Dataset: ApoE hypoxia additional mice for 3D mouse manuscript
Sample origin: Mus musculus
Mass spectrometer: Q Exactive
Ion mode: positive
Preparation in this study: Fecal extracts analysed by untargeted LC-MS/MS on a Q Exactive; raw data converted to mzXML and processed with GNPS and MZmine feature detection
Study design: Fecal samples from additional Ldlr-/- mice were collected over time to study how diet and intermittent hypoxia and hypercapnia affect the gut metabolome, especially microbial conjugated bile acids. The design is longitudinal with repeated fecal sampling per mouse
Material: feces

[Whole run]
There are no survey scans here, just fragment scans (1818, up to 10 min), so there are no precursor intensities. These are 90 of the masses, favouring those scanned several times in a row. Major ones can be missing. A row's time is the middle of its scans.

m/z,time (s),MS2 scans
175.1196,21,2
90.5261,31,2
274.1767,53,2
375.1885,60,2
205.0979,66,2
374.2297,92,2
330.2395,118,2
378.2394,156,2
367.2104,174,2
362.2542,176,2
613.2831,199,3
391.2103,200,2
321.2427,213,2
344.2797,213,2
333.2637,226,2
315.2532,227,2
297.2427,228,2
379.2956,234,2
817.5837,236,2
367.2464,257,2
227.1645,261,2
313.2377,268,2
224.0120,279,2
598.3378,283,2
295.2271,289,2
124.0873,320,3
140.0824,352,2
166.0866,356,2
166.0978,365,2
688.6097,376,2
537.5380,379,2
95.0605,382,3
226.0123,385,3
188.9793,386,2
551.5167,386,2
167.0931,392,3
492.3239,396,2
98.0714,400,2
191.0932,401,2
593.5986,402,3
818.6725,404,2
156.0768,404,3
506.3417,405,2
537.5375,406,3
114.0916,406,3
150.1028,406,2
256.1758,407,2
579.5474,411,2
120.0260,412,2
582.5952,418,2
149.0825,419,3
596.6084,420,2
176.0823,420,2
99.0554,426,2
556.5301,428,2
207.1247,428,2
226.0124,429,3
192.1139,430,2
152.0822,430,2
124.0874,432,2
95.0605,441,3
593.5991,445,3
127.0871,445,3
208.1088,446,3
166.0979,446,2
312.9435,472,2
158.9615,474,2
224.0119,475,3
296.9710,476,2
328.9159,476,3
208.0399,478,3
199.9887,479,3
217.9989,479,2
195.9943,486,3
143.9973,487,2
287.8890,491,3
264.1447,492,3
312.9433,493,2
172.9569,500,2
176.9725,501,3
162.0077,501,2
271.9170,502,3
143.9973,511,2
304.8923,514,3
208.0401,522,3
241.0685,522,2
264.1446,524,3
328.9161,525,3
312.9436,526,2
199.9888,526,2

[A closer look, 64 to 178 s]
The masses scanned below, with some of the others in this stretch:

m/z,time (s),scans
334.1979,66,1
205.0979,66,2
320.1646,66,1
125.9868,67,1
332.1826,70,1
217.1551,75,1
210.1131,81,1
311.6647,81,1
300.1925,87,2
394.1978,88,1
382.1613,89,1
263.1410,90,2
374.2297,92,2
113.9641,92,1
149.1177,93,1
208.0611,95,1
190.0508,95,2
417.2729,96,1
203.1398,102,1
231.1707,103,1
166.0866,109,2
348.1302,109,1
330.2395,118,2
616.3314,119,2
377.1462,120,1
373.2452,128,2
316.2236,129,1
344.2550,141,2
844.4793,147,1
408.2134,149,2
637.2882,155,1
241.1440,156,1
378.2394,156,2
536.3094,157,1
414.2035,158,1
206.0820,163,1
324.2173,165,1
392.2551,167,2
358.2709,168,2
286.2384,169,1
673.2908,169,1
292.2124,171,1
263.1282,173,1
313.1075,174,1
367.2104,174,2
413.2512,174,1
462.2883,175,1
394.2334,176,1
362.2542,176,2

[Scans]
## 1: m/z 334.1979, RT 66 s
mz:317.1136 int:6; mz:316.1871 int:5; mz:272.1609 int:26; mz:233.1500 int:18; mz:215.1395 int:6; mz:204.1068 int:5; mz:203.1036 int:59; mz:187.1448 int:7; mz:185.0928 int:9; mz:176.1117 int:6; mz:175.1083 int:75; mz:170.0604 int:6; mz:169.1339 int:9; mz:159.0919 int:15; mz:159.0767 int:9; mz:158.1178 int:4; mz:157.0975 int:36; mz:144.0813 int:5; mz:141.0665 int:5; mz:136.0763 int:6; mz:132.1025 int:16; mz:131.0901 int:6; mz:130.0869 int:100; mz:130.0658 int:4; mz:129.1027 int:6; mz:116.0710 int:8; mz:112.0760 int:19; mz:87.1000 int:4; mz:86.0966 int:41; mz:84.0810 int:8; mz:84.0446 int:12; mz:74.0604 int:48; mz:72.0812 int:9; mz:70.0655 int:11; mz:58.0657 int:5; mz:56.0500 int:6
Tentatively Thr-Thr-Leu, CC(C)CC(NC(=O)C(NC(=O)C(N)C(C)O)C(C)O)C(=O)O or a related isomer (C14H27N3O6, [M+H]+). Estimated probability 0.51. Likely class: Polypeptides.
Annotated peaks: m/z 56.0500 C3H6N+ | m/z 58.0657 C3H8N+ | m/z 70.0655 C4H8N+ | m/z 72.0812 C4H10N+ | m/z 74.0604 C3H8NO+ | m/z 84.0446 C4H6NO+ | m/z 84.0810 C5H10N+ | m/z 86.0966 C5H12N+ | m/z 112.0760 C6H10NO+ | m/z 116.0710 C5H10NO2+ | m/z 129.1027 C6H13N2O+ | m/z 130.0658 C9H8N+ | m/z 130.0869 C6H12NO2+ | m/z 132.1025 C6H14NO2+ | m/z 136.0763 C8H10NO+ | m/z 141.0665 C6H9N2O2+ | m/z 144.0813 C10H10N+ | m/z 157.0975 C7H13N2O2+ | m/z 158.1178 C8H16NO2+ | m/z 159.0767 C6H11N2O3+ | m/z 159.0919 C10H11N2+ | m/z 169.1339 C9H17N2O+ | m/z 170.0604 C11H8NO+ | m/z 175.1083 C7H15N2O3+ | m/z 185.0928 C8H13N2O3+ | m/z 187.1448 C9H19N2O2+ | m/z 203.1036 C8H15N2O4+ | m/z 215.1395 C10H19N2O3+ | m/z 233.1500 C10H21N2O4+ | m/z 272.1609 C12H22N3O4+ | m/z 316.1871 C14H26N3O5+
Structure candidates for C14H27N3O6 [M+H]+, most likely first: Thr-Thr-Leu, CC(C)CC(NC(=O)C(NC(=O)C(N)C(C)O)C(C)O)C(=O)O, p=15% | Thr-Thr-Ile, CCC(C)C(NC(=O)C(NC(=O)C(N)C(C)O)C(C)O)C(=O)O, p=11% | not listed, p=74%

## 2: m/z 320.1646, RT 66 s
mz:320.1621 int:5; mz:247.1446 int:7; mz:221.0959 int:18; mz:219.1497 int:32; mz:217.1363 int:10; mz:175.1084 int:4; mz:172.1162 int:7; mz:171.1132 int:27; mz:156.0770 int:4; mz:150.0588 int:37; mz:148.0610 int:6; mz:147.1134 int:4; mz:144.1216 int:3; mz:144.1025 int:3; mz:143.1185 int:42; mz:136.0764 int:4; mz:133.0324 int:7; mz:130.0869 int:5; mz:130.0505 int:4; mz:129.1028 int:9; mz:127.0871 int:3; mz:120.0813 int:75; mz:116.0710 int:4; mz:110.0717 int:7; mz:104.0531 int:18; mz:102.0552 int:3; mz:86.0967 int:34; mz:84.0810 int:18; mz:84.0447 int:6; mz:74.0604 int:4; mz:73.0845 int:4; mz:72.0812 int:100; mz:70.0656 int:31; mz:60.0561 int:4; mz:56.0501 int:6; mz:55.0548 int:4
C13H26N3O4S+; most likely C13H25N3O4S as [M+H]+. No structure assigned. Estimated probability 1.00.
Annotated peaks: m/z 56.0501 C3H6N+ | m/z 70.0656 C4H8N+ | m/z 72.0812 C4H10N+ | m/z 84.0447 C4H6NO+ | m/z 84.0810 C5H10N+ | m/z 86.0967 C5H12N+ | m/z 104.0531 C4H10NS+ | m/z 110.0717 C5H8N3+ | m/z 120.0813 C8H10N+ | m/z 129.1028 C6H13N2O+ | m/z 130.0869 C6H12NO2+ | m/z 133.0324 C5H9O2S+ | m/z 143.1185 C7H15N2O+ | m/z 148.0610 C5H10NO4+ | m/z 150.0588 C5H12NO2S+ | m/z 171.1132 C8H15N2O2+ | m/z 175.1084 C7H15N2O3+ | m/z 219.1497 C13H19N2O+ | m/z 221.0959 C8H17N2O3S+ | m/z 320.1621 precursor
Structure candidates for C13H25N3O4S [M+H]+, most likely first: Val-Ala-Met, CSCCC(NC(=O)C(C)NC(=O)C(N)C(C)C)C(=O)O, p=28% | not listed, p=72%

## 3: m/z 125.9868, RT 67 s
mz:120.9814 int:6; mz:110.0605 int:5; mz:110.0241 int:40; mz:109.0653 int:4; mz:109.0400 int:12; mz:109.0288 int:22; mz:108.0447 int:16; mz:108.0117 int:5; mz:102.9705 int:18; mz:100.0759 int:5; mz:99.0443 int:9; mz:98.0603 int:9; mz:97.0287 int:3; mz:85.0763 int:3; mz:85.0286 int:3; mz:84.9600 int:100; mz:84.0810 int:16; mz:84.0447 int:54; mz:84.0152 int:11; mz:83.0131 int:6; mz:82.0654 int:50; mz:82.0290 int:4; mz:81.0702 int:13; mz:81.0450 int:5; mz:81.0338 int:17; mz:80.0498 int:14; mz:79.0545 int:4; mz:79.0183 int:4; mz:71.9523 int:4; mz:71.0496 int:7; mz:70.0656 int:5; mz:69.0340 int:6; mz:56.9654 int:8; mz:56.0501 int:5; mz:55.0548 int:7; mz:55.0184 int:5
Reads as inorganic or metal-containing ion. This scan alone may not settle the call. Estimated probability 0.78.

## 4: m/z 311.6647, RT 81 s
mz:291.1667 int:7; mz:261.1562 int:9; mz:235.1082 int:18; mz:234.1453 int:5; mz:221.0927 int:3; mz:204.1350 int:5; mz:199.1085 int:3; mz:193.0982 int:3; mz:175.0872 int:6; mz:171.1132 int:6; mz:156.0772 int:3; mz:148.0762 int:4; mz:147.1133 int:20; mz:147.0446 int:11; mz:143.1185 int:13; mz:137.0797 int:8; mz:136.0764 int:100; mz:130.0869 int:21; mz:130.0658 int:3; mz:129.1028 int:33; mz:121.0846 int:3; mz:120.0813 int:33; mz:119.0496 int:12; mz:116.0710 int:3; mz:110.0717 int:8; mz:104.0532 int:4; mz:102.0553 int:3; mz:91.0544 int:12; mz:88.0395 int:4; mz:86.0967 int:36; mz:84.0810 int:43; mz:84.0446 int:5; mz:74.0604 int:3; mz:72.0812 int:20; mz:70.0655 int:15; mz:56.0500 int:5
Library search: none. No formula scored well. Fragments with one fitting formula: 110.0717 C5H8N3+, 91.0544 C7H7+, 86.0967 C5H12N+, 84.0810 C5H10N+, 84.0446 C4H6NO+, 72.0812 C4H10N+, 70.0655 C4H8N+, 56.0500 C3H6N+. Commonly read as 86.0967 (leucine or isoleucine immonium), 84.0810 (lysine or pipecolate immonium), 70.0655 (proline immonium), though other structures fit.

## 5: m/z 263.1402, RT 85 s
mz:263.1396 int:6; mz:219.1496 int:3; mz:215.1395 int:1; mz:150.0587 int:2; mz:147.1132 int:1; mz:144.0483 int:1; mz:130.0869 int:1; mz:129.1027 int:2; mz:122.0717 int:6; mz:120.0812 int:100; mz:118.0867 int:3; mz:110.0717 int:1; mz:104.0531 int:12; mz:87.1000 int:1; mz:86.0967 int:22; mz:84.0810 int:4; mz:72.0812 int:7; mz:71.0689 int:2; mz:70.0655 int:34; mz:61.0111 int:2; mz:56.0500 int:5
Tentatively Prolylyphenylalanine, O=C(O)C(Cc1ccccc1)NC(=O)C1CCCN1 or a related isomer (C14H18N2O3, [M+H]+). Estimated probability 0.69. Likely class: Carboxylic acids and derivatives.
Annotated peaks: m/z 56.0500 C3H6N+ | m/z 70.0655 C4H8N+ | m/z 72.0812 C4H10N+ | m/z 86.0967 C5H12N+ | m/z 120.0812 C8H10N+ | m/z 263.1396 precursor

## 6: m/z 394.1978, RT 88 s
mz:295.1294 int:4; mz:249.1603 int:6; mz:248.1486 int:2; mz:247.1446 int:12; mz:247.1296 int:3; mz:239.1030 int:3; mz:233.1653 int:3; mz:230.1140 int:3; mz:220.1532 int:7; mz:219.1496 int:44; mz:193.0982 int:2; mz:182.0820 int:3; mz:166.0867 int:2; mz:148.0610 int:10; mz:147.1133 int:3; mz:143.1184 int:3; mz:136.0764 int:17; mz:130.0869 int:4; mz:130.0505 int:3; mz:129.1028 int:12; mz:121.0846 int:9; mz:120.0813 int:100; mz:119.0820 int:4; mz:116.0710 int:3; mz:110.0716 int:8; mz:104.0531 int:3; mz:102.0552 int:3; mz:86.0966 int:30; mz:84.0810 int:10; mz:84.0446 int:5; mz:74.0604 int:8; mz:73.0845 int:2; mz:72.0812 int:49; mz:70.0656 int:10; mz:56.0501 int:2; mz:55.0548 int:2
Tentatively Val-Phe-Glu, CC(C)C(N)C(=O)NC(Cc1ccccc1)C(=O)NC(CCC(=O)O)C(=O)O or a related isomer (C19H27N3O6, [M+H]+). Estimated probability 0.54.
Annotated peaks: m/z 70.0656 C4H8N+ | m/z 72.0812 C4H10N+ | m/z 74.0604 C3H8NO+ | m/z 84.0446 C4H6NO+ | m/z 84.0810 C5H10N+ | m/z 86.0966 C5H12N+ | m/z 110.0716 C5H8N3+ | m/z 120.0813 C8H10N+ | m/z 129.1028 C6H13N2O+ | m/z 130.0869 C6H12NO2+ | m/z 136.0764 C8H10NO+ | m/z 148.0610 C5H10NO4+ | m/z 219.1496 C13H19N2O+ | m/z 247.1446 C14H19N2O2+ | m/z 249.1603 C14H21N2O2+

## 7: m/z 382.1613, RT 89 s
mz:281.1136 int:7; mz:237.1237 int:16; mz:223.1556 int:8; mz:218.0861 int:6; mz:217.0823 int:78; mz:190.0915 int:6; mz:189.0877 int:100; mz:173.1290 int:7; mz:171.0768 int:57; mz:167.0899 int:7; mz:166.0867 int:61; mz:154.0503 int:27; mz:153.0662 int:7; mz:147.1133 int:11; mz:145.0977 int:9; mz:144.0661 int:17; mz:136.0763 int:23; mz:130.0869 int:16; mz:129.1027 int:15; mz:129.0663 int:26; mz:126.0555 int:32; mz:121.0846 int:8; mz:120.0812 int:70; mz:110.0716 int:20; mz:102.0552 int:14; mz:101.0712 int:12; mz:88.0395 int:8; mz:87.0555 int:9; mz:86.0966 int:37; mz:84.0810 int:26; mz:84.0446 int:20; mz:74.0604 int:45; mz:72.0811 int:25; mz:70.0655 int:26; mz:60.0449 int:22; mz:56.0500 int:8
C17H24N3O7+; most likely C17H23N3O7 as [M+H]+. No structure assigned. Estimated probability 0.99. Likely class: Polypeptides.
Annotated peaks: m/z 56.0500 C3H6N+ | m/z 60.0449 C2H6NO+ | m/z 70.0655 C4H8N+ | m/z 72.0811 C4H10N+ | m/z 74.0604 C3H8NO+ | m/z 84.0446 C4H6NO+ | m/z 84.0810 C5H10N+ | m/z 86.0966 C5H12N+ | m/z 87.0555 C3H7N2O+ | m/z 88.0395 C3H6NO2+ | m/z 101.0712 C4H9N2O+ | m/z 102.0552 C4H8NO2+ | m/z 110.0716 C5H8N3+ | m/z 120.0812 C8H10N+ | m/z 126.0555 C6H8NO2+ | m/z 129.0663 C5H9N2O2+ | m/z 129.1027 C6H13N2O+ | m/z 130.0869 C6H12NO2+ | m/z 136.0763 C8H10NO+ | m/z 144.0661 C6H10NO3+ | m/z 145.0977 C6H13N2O2+ | m/z 147.1133 C6H15N2O2+ | m/z 153.0662 C7H9N2O2+ | m/z 154.0503 C7H8NO3+ | m/z 166.0867 C9H12NO2+ | m/z 171.0768 C7H11N2O3+ | m/z 173.1290 C8H17N2O2+ | m/z 189.0877 C7H13N2O4+ | m/z 217.0823 C8H13N2O5+ | m/z 237.1237 C12H17N2O3+ | m/z 281.1136 C13H17N2O5+
Structure candidates for C17H23N3O7 [M+H]+, most likely first: Thr-Asp-Phe, CC(O)C(N)C(=O)NC(CC(=O)O)C(=O)NC(Cc1ccccc1)C(=O)O, p=13% | Asp-Thr-Phe, CC(O)C(NC(=O)C(N)CC(=O)O)C(=O)NC(Cc1ccccc1)C(=O)O, p=5% | not listed, p=82%

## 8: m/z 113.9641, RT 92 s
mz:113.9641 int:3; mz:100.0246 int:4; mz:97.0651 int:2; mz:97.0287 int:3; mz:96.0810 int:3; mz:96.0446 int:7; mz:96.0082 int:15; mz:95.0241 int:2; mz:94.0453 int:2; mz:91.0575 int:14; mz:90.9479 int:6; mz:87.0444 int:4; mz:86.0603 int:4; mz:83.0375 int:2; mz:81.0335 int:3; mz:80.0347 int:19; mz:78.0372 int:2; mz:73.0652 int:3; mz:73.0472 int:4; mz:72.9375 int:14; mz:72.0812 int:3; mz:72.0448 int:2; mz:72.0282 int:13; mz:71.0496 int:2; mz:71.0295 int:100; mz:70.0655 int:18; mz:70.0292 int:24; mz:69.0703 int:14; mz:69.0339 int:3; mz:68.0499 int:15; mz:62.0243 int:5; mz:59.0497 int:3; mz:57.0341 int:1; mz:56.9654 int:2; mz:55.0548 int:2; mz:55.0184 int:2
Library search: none. No formula scored well.

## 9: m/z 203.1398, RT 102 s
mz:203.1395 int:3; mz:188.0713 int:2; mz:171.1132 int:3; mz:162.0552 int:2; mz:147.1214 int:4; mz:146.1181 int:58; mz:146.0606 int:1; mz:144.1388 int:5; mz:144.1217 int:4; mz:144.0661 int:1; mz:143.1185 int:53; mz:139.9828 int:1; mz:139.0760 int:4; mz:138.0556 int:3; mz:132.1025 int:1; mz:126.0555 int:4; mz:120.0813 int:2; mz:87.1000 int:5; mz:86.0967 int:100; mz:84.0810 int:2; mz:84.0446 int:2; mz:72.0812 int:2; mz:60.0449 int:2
Tentatively methyl (2S)-2-[(2-aminoacetyl)amino]-4-methylpentanoate, COC(=O)C(CC(C)C)NC(=O)CN or a related isomer (C9H18N2O3, [M+H]+). Estimated probability 0.65. Likely class: Carboxylic acids and derivatives.
Annotated peaks: m/z 86.0967 C5H12N+ | m/z 143.1185 C7H15N2O+ | m/z 144.1388 C8H18NO+ | m/z 146.1181 C7H16NO2+ | m/z 203.1395 precursor

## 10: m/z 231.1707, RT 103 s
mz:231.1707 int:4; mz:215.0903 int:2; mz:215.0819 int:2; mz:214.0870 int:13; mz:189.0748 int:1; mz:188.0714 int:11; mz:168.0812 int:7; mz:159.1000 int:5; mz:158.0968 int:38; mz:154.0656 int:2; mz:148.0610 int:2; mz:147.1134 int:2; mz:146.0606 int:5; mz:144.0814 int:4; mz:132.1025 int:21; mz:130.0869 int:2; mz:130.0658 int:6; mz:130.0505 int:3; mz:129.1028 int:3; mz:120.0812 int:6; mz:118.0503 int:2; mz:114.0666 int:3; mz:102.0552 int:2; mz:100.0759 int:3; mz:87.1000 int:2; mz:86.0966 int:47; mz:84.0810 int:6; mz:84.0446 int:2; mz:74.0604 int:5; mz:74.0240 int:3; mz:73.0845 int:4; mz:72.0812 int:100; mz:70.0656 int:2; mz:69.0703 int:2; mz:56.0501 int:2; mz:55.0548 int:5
C11H23N2O3+; most likely C11H22N2O3 as [M+H]+. No structure assigned. Estimated probability 0.96. Likely class: Carboxylic acids and derivatives.
Annotated peaks: m/z 55.0548 C4H7+ | m/z 72.0812 C4H10N+ | m/z 74.0604 C3H8NO+ | m/z 84.0810 C5H10N+ | m/z 86.0966 C5H12N+ | m/z 120.0812 C8H10N+ | m/z 132.1025 C6H14NO2+ | m/z 231.1707 precursor
Structure candidates for C11H22N2O3 [M+H]+, most likely first: Valylleucine, CC(C)CC(NC(=O)C(N)C(C)C)C(=O)O, p=20% | ValylIsoleucine, CCC(C)C(NC(=O)C(N)C(C)C)C(=O)O, p=8% | 2-(5-aminopentanoylamino)-4-methylpentanoic acid, CC(C)CC(NC(=O)CCCCN)C(=O)O, p=5% | not listed, p=67%

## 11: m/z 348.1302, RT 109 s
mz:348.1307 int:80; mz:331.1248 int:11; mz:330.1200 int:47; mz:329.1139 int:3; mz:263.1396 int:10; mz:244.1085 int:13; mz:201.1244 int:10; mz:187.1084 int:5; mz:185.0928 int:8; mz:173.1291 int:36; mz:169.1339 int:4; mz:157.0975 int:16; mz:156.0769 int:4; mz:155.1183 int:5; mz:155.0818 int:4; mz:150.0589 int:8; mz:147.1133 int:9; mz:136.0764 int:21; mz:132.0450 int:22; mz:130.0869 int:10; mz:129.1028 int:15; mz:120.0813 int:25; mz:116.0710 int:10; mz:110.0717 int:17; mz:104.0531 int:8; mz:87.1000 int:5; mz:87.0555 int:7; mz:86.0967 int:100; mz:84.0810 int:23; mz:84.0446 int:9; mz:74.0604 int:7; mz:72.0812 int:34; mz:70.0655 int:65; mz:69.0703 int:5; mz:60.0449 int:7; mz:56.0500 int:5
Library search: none. Formula candidates: C15H18N5O5+ 0.54. Top candidate: [M+H]+ of C15H17N5O5. If C15H18N5O5+: assigned ions: 330.1200 C15H16N5O4+, 244.1085 C13H14N3O2+, 185.0928 C8H13N2O3+, 157.0975 C7H13N2O2+, 156.0769 C6H10N3O2+, 136.0764 C8H10NO+, 132.0450 C8H6NO+, 130.0869 C6H12NO2+, 129.1028 C6H13N2O+, 120.0813 C8H10N+, 116.0710 C5H10NO2+, 110.0717 C5H8N3+, 87.0555 C3H7N2O+, 86.0967 C5H12N+, 84.0810 C5H10N+, 84.0446 C4H6NO+, 74.0604 C3H8NO+, 72.0812 C4H10N+, 70.0655 C4H8N+, 69.0703 C5H9+, 60.0449 C2H6NO+, 56.0500 C3H6N+. Mass differences fit H2O to 330.1200.

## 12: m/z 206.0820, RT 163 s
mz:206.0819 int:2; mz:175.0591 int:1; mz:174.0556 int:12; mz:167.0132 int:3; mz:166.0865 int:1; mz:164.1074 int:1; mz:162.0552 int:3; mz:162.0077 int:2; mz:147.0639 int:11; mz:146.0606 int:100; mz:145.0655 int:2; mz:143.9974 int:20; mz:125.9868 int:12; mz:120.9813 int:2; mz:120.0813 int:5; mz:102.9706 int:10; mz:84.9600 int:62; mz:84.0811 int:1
Likely calcium adduct ion: CaC5H16N3O3+. Estimated probability 0.82.

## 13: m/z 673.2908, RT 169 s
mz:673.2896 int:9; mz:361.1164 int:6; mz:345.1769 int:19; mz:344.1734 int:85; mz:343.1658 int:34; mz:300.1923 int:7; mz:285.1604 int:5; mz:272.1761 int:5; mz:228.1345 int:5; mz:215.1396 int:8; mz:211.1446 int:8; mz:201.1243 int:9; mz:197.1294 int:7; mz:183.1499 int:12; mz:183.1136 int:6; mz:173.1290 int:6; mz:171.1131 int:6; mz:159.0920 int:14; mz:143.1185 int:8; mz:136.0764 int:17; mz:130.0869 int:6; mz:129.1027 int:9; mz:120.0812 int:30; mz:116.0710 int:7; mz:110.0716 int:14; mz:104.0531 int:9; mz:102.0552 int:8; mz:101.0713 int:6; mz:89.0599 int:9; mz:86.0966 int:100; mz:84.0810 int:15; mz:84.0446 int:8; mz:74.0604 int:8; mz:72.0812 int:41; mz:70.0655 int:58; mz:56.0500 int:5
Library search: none. No formula scored well. Fragments with one fitting formula: 173.1290 C8H17N2O2+, 159.0920 C10H11N2+, 143.1185 C7H15N2O+, 136.0764 C8H10NO+, 130.0869 C6H12NO2+, 129.1027 C6H13N2O+, 120.0812 C8H10N+, 116.0710 C5H10NO2+, 110.0716 C5H8N3+, 102.0552 C4H8NO2+, 101.0713 C4H9N2O+, 89.0599 C4H9O2+, 86.0966 C5H12N+, 84.0810 C5H10N+, 84.0446 C4H6NO+, 74.0604 C3H8NO+, 72.0812 C4H10N+, 70.0655 C4H8N+, 56.0500 C3H6N+. Commonly read as 136.0764 (tyrosine immonium), 120.0812 (phenylalanine immonium), 86.0966 (leucine or isoleucine immonium), though other structures fit.

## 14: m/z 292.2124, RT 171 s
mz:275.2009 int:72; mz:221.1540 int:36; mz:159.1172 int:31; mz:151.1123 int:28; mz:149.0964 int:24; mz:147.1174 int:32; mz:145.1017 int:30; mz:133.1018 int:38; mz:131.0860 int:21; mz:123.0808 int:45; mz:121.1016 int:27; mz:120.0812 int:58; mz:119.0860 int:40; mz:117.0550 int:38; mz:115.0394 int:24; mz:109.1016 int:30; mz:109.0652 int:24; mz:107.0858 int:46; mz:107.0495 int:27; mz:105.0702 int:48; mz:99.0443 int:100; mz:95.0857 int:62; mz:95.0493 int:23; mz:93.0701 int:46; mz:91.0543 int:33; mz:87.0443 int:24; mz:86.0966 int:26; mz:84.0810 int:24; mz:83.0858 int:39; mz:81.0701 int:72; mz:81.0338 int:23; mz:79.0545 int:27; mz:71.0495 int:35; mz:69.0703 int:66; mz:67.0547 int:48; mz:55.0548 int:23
Tentative composition C14H30NO5+. Another ion of the same compound would help confirm this. Estimated probability 0.85.
Annotated peaks: m/z 55.0548 C4H7+ | m/z 67.0547 C5H7+ | m/z 69.0703 C5H9+ | m/z 71.0495 C4H7O+ | m/z 79.0545 C6H7+ | m/z 81.0338 C5H5O+ | m/z 81.0701 C6H9+ | m/z 83.0858 C6H11+ | m/z 84.0810 C5H10N+ | m/z 86.0966 C5H12N+ | m/z 87.0443 C4H7O2+ | m/z 91.0543 C7H7+ | m/z 93.0701 C7H9+ | m/z 95.0493 C6H7O+ | m/z 95.0857 C7H11+ | m/z 99.0443 C5H7O2+ | m/z 105.0702 C8H9+ | m/z 107.0495 C7H7O+ | m/z 107.0858 C8H11+ | m/z 109.0652 C7H9O+ | m/z 109.1016 C8H13+ | m/z 115.0394 C5H7O3+ | m/z 117.0550 C5H9O3+ | m/z 119.0860 C9H11+ | m/z 120.0812 C8H10N+ | m/z 121.1016 C9H13+ | m/z 123.0808 C8H11O+ | m/z 131.0860 C10H11+ | m/z 133.1018 C10H13+ | m/z 145.1017 C11H13+ | m/z 147.1174 C11H15+ | m/z 149.0964 C10H13O+ | m/z 151.1123 C10H15O+ | m/z 159.1172 C12H15+ | m/z 221.1540 C14H21O2+

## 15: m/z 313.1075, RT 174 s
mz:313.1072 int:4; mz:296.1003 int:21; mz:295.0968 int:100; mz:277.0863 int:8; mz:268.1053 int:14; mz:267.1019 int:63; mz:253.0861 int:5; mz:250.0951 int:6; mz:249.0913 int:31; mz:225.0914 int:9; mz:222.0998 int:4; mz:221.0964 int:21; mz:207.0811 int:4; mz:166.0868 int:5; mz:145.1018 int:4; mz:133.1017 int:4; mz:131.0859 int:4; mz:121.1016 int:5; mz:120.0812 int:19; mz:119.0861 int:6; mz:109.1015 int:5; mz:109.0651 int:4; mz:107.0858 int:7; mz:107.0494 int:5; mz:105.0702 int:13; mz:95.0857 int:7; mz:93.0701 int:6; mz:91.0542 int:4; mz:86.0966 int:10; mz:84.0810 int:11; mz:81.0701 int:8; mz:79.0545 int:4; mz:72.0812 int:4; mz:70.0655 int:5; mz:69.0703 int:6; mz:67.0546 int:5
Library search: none. No formula scored well. Mass differences fit H2O to 295.0968, CH2O2 to 267.1019, CH2O2 + H2O to 249.0913. Fragments with one fitting formula: 120.0812 C8H10N+, 119.0861 C9H11+, 107.0858 C8H11+, 107.0494 C7H7O+, 105.0702 C8H9+, 95.0857 C7H11+, 93.0701 C7H9+, 86.0966 C5H12N+, 84.0810 C5H10N+, 81.0701 C6H9+, 70.0655 C4H8N+, 69.0703 C5H9+, 67.0546 C5H7+. Commonly read as 120.0812 (phenylalanine immonium), though other structures fit.

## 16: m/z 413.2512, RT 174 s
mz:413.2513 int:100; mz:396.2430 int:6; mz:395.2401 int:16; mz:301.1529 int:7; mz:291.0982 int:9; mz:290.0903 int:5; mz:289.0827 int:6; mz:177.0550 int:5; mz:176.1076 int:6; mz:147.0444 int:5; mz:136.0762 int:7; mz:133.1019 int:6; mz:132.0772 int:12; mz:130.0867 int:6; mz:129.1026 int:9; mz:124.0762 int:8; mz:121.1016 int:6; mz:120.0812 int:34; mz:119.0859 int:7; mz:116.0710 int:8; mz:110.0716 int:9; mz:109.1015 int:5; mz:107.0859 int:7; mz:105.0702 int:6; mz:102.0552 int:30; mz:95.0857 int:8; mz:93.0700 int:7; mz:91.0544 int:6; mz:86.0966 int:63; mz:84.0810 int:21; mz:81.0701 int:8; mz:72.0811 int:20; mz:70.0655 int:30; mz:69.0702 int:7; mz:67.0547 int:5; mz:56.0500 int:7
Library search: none. Formula candidates: C18H33N6O5+ 0.86. Top candidate: [M+H]+ of C18H32N6O5. If C18H33N6O5+: assigned ions: 395.2401 C18H31N6O4+, 177.0550 C10H9O3+, 176.1076 C11H14NO+, 147.0444 C9H7O2+, 136.0762 C8H10NO+, 133.1019 C10H13+, 132.0772 C4H10N3O2+, 130.0867 C6H12NO2+, 129.1026 C6H13N2O+, 124.0762 C7H10NO+, 121.1016 C9H13+, 120.0812 C8H10N+, 119.0859 C9H11+, 116.0710 C5H10NO2+, 110.0716 C5H8N3+, 109.1015 C8H13+, 107.0859 C8H11+, 105.0702 C8H9+, 102.0552 C4H8NO2+, 95.0857 C7H11+, 93.0700 C7H9+, 91.0544 C7H7+, 86.0966 C5H12N+, 84.0810 C5H10N+, 81.0701 C6H9+, 72.0811 C4H10N+, 70.0655 C4H8N+, 69.0702 C5H9+, 67.0547 C5H7+, 56.0500 C3H6N+. Mass differences fit H2O to 395.2401.

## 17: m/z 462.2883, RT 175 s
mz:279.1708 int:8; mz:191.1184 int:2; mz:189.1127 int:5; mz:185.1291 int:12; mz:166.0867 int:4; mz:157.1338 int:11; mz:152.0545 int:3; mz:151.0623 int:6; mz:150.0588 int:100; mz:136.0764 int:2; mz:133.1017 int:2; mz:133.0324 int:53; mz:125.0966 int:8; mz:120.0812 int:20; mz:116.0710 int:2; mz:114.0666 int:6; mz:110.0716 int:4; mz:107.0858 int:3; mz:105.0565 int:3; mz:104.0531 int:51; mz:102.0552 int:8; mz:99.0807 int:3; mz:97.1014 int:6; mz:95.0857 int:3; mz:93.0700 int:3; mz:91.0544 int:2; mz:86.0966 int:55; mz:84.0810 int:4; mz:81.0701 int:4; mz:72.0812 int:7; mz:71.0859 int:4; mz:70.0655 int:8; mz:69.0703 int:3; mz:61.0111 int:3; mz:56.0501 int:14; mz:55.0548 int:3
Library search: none. No formula scored well. Fragments with one fitting formula: 157.1338 C8H17N2O+, 125.0966 C8H13O+, 120.0812 C8H10N+, 114.0666 C4H8N3O+, 102.0552 C4H8NO2+, 97.1014 C7H13+, 86.0966 C5H12N+, 72.0812 C4H10N+, 70.0655 C4H8N+, 56.0501 C3H6N+. Commonly read as 120.0812 (phenylalanine immonium), 86.0966 (leucine or isoleucine immonium), though other structures fit.

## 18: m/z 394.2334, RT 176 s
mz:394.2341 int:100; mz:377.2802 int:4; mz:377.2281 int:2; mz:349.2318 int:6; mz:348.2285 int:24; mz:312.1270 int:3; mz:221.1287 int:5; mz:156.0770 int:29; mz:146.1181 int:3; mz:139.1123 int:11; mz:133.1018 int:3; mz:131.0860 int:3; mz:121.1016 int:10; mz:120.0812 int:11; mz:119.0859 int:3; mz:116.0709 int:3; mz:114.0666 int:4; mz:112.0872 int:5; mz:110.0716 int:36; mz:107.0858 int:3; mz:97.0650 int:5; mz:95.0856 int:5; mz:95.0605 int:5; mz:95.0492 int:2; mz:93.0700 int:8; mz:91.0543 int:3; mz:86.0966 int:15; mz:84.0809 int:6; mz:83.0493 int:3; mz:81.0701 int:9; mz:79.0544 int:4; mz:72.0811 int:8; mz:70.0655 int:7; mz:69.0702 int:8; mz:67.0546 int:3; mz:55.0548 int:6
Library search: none. Formula candidates: C20H32N3O5+ 0.79. Top candidate: [M+H]+ of C20H31N3O5. If C20H32N3O5+: fragments: 348.2285 C19H30N3O3+, 221.1287 C12H17N2O2+, 156.0770 C6H10N3O2+, 146.1181 C7H16NO2+, 139.1123 C9H15O+, 133.1018 C10H13+, 131.0860 C10H11+, 121.1016 C9H13+, 120.0812 C8H10N+, 119.0859 C9H11+, 116.0709 C5H10NO2+, 114.0666 C4H8N3O+, 112.0872 C5H10N3+, 110.0716 C5H8N3+, 107.0858 C8H11+, 97.0650 C6H9O+, 95.0856 C7H11+, 95.0605 C5H7N2+, 95.0492 C6H7O+, 93.0700 C7H9+, 91.0543 C7H7+, 86.0966 C5H12N+, 84.0809 C5H10N+, 83.0493 C5H7O+, 81.0701 C6H9+, 79.0544 C6H7+, 72.0811 C4H10N+, 70.0655 C4H8N+, 69.0702 C5H9+, 67.0546 C5H7+, 55.0548 C4H7+. Mass differences fit CH2O2 to 348.2285.

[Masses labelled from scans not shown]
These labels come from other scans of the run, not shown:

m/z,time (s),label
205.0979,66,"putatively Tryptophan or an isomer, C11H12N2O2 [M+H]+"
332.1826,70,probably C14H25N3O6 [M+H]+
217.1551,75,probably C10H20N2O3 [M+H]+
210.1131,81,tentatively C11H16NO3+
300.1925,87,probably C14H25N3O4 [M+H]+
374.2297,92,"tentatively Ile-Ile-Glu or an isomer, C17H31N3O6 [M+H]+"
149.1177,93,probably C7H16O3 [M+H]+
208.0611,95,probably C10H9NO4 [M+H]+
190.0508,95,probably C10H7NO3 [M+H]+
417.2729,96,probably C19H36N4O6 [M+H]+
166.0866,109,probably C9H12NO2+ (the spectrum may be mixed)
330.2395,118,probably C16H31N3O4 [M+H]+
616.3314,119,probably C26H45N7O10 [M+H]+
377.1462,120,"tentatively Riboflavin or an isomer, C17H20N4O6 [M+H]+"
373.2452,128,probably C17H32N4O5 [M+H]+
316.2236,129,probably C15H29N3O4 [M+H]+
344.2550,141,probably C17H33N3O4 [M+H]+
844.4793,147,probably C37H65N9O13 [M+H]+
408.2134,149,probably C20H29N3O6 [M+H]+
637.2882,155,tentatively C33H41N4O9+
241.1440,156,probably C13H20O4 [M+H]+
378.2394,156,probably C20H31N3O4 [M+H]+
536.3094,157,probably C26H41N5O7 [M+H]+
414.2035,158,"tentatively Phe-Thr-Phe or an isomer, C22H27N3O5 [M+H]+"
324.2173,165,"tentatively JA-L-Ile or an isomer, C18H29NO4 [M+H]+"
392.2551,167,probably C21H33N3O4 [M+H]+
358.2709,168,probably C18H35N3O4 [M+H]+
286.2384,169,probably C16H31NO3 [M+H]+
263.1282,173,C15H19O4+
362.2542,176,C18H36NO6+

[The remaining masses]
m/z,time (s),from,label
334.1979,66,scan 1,"tentatively Thr-Thr-Leu or an isomer, C14H27N3O6 [M+H]+"
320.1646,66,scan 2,probably C13H25N3O4S [M+H]+
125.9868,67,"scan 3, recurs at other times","probably an inorganic or metal-containing ion (perhaps background, or a peak's tail)"
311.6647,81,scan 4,unassigned
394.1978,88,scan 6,"tentatively Val-Phe-Glu or an isomer, C19H27N3O6 [M+H]+"
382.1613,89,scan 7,probably C17H23N3O7 [M+H]+
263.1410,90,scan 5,"tentatively Prolylyphenylalanine or an isomer, C14H18N2O3 [M+H]+"
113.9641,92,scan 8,unassigned
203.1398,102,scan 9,"tentatively methyl (2S)-2-[(2-aminoacetyl)amino]-4-methylpentanoate or an isomer, C9H18N2O3 [M+H]+"
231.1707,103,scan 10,probably C11H22N2O3 [M+H]+
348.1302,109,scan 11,unassigned
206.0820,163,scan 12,probably a calcium adduct ion
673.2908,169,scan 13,unassigned
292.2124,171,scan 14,tentatively C14H30NO5+
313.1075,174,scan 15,unassigned
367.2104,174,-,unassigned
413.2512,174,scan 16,unassigned
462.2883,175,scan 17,unassigned
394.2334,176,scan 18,unassigned